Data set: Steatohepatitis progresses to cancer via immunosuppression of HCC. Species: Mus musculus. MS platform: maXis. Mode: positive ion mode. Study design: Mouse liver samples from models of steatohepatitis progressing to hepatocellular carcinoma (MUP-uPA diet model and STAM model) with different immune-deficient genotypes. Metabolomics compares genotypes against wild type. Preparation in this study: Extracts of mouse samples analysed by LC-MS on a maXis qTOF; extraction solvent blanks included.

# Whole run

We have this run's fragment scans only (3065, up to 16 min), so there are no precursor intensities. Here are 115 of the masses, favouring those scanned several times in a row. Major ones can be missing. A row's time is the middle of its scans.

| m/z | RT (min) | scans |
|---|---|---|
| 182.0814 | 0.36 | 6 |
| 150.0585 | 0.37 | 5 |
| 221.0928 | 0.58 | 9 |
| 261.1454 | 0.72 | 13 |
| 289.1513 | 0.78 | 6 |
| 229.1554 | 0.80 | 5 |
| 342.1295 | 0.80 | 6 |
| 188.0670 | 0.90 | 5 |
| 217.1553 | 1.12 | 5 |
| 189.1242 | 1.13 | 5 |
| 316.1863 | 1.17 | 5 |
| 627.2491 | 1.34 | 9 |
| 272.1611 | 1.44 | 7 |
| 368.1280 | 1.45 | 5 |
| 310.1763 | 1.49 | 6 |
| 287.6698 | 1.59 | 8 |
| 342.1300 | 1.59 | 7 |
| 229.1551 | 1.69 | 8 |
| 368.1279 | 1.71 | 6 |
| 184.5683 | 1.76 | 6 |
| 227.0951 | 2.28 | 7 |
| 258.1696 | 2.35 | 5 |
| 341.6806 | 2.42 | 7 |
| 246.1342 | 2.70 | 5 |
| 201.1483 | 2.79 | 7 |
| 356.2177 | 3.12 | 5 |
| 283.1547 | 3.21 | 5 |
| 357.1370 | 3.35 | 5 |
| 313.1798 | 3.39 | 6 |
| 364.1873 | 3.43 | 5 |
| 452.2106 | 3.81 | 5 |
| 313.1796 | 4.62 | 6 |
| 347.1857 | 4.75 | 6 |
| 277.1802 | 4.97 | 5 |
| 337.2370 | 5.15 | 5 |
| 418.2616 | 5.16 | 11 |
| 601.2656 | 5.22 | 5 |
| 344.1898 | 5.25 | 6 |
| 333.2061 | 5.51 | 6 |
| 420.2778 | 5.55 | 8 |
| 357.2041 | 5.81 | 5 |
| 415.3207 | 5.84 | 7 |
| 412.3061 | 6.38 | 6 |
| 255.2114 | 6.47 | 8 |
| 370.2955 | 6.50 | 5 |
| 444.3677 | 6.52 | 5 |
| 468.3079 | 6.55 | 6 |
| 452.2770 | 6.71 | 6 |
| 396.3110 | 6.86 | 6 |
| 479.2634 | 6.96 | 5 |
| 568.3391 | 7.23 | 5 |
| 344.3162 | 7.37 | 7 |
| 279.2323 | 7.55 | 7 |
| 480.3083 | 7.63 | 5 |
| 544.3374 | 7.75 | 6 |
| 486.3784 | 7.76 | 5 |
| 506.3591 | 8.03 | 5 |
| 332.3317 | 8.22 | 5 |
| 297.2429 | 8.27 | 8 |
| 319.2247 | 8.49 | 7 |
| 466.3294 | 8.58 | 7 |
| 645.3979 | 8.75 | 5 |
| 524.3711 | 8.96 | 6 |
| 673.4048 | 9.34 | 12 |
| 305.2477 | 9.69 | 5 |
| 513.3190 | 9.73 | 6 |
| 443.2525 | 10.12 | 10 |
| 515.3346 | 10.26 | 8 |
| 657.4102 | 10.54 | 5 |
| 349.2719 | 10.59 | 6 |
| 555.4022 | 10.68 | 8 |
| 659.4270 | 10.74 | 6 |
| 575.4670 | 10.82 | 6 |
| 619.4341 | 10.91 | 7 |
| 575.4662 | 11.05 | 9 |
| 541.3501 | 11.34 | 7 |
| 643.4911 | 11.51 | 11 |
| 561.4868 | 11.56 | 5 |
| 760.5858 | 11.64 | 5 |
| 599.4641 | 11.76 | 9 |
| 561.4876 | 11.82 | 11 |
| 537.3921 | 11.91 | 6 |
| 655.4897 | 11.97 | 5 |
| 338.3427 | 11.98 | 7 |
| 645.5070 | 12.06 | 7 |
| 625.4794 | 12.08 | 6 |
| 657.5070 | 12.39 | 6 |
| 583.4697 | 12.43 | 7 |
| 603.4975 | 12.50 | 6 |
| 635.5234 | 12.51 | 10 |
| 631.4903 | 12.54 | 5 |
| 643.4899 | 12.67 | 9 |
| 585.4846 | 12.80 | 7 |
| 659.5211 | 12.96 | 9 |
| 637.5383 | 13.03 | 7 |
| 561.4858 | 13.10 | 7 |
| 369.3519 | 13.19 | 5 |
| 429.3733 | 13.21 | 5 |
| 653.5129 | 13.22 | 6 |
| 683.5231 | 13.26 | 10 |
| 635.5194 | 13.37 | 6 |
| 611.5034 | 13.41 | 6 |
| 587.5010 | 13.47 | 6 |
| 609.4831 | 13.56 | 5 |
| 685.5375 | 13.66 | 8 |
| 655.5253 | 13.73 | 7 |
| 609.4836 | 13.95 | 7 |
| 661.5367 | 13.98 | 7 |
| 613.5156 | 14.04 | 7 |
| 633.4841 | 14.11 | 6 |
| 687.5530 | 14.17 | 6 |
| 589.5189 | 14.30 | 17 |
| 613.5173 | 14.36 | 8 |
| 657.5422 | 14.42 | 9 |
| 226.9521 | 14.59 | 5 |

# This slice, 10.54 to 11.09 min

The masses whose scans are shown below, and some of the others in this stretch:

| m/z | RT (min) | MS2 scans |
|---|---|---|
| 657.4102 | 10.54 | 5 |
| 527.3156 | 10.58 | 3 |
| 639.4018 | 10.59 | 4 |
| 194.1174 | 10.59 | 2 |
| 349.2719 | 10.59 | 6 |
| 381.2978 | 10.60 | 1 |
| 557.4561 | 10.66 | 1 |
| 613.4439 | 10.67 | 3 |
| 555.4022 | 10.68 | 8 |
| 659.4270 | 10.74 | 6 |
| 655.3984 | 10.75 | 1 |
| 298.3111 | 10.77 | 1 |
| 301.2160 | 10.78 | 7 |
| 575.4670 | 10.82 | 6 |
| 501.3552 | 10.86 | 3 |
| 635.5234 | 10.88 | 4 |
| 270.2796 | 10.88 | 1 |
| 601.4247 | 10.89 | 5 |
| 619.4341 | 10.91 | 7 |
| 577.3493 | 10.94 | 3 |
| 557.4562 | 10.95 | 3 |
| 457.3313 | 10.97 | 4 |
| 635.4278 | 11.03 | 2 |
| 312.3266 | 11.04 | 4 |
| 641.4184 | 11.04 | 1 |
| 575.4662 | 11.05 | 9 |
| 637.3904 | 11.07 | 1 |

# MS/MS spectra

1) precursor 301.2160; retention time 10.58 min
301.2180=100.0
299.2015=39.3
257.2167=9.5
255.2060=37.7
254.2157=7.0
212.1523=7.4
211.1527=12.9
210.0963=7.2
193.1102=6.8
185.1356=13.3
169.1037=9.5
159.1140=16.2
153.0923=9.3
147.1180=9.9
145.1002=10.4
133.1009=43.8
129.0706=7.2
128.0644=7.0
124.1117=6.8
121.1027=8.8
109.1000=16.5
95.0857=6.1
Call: The ion is C20H29O2+.

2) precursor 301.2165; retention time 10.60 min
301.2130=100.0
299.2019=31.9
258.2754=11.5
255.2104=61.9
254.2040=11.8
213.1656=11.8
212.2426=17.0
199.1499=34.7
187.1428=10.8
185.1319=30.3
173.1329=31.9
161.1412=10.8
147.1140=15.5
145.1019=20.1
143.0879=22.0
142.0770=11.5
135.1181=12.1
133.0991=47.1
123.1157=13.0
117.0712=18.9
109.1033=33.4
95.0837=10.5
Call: Mass differences fit CH2O2 to 255.2104. By mass alone: 173.1329 C13H17+, 145.1019 C11H13+.

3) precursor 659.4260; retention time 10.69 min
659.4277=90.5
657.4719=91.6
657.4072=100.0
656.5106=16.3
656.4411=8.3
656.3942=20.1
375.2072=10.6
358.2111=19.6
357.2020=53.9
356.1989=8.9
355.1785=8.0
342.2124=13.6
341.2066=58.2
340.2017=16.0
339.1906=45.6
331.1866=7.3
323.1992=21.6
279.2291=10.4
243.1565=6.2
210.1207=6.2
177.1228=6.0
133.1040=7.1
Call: Best ion formula, uncertain: C40H60NaO6+. A better scan would help confirm this.

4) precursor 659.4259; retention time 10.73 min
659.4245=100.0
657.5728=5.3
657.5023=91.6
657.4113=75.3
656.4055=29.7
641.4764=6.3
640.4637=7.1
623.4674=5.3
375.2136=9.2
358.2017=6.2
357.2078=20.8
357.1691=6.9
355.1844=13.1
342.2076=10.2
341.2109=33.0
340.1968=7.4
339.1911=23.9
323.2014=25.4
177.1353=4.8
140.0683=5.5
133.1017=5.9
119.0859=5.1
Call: Best ion formula, uncertain: C40H60NaO6+. A better scan would help confirm this.

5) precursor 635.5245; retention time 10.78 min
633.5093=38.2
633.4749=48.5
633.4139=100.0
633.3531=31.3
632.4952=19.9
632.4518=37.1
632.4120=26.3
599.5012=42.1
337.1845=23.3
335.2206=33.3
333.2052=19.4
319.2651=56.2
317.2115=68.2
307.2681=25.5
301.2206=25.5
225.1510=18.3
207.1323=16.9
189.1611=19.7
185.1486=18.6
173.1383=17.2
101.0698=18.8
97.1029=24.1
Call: Best ion formula, uncertain: C39H71O6+. Much of the strong signal is not assigned to this ion.

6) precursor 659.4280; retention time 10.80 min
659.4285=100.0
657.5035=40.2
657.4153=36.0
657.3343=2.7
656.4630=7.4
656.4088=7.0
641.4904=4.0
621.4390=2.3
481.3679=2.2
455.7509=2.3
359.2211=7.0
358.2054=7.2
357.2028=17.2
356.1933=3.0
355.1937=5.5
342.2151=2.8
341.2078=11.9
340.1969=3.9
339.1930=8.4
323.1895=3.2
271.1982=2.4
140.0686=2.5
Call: Best ion formula, uncertain: C40H60NaO6+.

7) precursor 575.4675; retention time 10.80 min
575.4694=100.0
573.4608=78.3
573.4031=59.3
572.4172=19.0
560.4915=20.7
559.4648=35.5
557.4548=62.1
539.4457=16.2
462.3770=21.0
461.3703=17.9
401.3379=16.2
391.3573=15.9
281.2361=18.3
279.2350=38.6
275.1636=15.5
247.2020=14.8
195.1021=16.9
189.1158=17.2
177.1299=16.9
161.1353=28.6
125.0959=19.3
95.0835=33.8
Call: Best ion formula, uncertain: C36H63O5+. Much of the strong signal is not assigned to this ion.

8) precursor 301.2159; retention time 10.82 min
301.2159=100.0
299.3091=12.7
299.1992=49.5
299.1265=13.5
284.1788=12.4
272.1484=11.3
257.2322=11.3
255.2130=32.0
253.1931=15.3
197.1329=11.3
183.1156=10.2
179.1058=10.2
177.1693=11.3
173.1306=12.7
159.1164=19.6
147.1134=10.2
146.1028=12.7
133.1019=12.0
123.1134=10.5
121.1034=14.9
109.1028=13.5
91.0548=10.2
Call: The ion is C20H29O2+.

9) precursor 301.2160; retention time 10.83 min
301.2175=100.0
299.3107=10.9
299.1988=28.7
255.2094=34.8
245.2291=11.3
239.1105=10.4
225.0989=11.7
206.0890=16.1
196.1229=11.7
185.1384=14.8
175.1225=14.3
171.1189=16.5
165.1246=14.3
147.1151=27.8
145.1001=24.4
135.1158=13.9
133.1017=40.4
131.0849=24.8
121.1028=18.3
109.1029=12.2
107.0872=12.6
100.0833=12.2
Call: The ion is C20H29O2+.

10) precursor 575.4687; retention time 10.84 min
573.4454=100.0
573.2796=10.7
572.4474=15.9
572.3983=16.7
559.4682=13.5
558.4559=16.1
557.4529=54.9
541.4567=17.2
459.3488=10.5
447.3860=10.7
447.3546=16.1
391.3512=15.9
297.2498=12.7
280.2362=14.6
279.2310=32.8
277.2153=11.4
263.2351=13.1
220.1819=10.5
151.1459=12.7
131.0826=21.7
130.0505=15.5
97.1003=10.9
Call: By mass alone: 130.0505 C5H8NO3+, 97.1003 C7H13+.

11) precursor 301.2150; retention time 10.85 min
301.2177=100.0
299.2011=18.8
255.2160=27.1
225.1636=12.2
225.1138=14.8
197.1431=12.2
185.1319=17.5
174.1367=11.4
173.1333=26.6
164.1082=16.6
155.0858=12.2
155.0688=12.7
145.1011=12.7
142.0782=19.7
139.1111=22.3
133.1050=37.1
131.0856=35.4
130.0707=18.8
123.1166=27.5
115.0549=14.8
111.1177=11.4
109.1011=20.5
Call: Best ion formula, uncertain: C20H29O2+.

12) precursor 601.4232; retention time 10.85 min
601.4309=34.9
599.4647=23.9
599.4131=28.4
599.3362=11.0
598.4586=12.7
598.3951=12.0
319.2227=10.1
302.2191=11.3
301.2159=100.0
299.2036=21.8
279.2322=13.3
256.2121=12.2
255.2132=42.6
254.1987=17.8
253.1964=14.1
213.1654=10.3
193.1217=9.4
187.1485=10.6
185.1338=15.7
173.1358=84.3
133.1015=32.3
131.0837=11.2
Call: Best ion formula, uncertain: C40H57O4+.

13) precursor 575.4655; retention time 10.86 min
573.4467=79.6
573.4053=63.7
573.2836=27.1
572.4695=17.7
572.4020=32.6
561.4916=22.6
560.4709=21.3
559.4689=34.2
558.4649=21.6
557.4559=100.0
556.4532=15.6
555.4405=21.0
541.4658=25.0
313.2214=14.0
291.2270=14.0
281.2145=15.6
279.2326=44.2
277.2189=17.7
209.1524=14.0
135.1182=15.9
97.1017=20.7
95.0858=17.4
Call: Best ion formula, uncertain: C36H63O5+.

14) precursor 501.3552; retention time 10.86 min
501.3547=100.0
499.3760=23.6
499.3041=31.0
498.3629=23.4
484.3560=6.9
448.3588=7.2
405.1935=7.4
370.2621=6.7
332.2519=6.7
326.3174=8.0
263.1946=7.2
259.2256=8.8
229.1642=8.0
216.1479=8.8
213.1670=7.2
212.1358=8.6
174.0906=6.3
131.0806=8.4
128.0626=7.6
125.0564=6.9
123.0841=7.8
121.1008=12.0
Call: Best ion formula, uncertain: C31H49O5+. A better scan would help confirm this.

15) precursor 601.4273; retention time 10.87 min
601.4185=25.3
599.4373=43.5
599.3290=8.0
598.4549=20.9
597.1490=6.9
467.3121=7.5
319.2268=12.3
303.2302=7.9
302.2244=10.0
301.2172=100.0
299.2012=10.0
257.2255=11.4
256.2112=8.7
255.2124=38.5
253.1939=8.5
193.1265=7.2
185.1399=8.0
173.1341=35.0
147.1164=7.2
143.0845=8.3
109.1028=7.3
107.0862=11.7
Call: Best ion formula, uncertain: C40H57O4+. A better scan would help confirm this. Confidence 0.82.
Fragment ions: 601.4185 precursor | 319.2268 C20H31O3+ | 303.2302 C20H31O2+ | 302.2244 C20H30O2+• | 301.2172 C20H29O2+ | 299.2012 C20H27O2+ | 257.2255 C19H29+ | 253.1939 C19H25+ | 147.1164 C11H15+ | 107.0862 C8H11+

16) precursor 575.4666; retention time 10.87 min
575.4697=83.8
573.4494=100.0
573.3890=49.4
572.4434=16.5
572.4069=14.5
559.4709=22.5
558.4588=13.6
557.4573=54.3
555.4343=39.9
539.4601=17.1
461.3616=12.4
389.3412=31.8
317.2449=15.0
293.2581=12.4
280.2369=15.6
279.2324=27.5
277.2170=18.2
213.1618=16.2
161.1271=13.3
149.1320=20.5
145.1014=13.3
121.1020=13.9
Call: Best ion formula, uncertain: C36H63O5+.

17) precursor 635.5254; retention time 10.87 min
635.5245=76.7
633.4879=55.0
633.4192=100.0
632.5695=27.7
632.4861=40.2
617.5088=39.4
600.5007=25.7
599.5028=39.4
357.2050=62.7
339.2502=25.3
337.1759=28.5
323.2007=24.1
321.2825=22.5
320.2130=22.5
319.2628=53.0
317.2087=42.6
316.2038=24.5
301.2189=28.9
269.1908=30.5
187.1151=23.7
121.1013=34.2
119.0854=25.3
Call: Best ion formula, uncertain: C39H71O6+.

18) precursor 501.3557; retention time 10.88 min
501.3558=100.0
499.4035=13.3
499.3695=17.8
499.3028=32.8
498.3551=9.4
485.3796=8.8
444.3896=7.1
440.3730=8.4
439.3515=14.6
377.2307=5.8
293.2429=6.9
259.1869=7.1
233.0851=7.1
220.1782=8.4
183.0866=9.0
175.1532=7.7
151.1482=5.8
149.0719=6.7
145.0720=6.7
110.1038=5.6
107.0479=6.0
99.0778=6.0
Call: Best ion formula, uncertain: C31H49O5+. A better scan would help confirm this.

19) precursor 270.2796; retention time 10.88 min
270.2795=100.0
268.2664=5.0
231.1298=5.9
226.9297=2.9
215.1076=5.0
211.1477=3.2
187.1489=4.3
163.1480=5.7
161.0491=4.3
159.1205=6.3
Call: The ion is C17H36NO+. A better scan would help confirm this.

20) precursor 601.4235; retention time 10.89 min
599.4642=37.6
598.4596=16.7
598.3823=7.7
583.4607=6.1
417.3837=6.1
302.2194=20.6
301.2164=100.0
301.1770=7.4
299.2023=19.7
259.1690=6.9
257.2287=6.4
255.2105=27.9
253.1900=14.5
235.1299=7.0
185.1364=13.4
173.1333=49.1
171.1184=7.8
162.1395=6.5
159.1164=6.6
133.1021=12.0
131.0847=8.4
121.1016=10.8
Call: Best ion formula, uncertain: C40H57O4+. Confidence 0.58.
Fragment ions: 301.2164 C20H29O2+ | 299.2023 C20H27O2+ | 259.1690 C17H23O2+ | 255.2105 C19H27+ | 173.1333 C13H17+ | 159.1164 C12H15+ | 133.1021 C10H13+ | 131.0847 C10H11+ | 121.1016 C9H13+

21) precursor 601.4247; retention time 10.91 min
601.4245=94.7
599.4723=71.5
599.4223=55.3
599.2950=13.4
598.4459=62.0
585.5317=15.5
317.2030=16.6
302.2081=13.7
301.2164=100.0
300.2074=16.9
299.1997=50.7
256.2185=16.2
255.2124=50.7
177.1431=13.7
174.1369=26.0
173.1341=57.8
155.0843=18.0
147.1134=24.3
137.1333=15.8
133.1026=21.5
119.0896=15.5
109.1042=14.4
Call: Best ion formula, uncertain: C40H57O4+.

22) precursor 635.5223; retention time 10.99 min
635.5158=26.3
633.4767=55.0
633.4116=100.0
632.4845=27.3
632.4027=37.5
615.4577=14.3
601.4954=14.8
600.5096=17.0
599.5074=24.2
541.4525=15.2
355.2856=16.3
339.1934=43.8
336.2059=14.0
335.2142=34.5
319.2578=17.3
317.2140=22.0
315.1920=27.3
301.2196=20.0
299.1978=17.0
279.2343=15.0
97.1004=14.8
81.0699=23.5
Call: Best ion formula, uncertain: C39H71O6+. A better scan would help confirm this.

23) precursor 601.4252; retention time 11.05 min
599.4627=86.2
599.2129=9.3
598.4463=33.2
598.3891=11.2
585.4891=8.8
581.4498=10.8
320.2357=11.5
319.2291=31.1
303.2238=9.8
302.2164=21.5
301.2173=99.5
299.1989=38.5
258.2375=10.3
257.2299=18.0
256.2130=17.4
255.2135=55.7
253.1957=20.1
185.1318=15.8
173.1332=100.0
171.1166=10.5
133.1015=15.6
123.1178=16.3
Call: Best ion formula, uncertain: C40H57O4+. Confidence 0.87.
Fragment ions: 320.2357 C20H32O3+• | 301.2173 C20H29O2+ | 299.1989 C20H27O2+ | 253.1957 C19H25+ | 185.1318 C14H17+ | 173.1332 C13H17+ | 171.1166 C13H15+ | 133.1015 C10H13+ | 123.1178 C9H15+

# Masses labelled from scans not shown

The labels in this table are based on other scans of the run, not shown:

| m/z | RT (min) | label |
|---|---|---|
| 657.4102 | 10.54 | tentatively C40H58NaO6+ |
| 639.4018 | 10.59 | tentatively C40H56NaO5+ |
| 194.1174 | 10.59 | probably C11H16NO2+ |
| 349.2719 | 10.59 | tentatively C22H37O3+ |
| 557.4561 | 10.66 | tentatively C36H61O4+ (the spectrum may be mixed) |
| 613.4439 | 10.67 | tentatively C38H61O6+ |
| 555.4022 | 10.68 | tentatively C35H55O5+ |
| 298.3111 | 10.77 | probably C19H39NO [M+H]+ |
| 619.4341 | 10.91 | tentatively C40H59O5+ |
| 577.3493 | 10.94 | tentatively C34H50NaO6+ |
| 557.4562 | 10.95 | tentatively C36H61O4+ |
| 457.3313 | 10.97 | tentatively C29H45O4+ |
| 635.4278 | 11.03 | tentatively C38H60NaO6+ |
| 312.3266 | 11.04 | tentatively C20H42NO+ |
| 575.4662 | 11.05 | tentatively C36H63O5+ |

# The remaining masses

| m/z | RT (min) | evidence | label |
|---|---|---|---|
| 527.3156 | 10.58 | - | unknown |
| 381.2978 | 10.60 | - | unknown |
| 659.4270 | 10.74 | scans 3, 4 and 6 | tentatively C40H60NaO6+ |
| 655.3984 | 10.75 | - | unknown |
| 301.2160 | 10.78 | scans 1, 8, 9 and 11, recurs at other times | probably C20H29O2+ (perhaps background, or a peak's tail) |
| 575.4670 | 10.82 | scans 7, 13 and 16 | tentatively C36H63O5+ (the spectrum may be mixed) |
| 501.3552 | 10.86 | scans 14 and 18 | tentatively C31H49O5+ |
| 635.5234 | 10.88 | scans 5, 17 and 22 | tentatively C39H71O6+ (the spectrum may be mixed) |
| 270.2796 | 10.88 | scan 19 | probably C17H36NO+ |
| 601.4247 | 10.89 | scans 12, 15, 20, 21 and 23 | tentatively C40H57O4+ |
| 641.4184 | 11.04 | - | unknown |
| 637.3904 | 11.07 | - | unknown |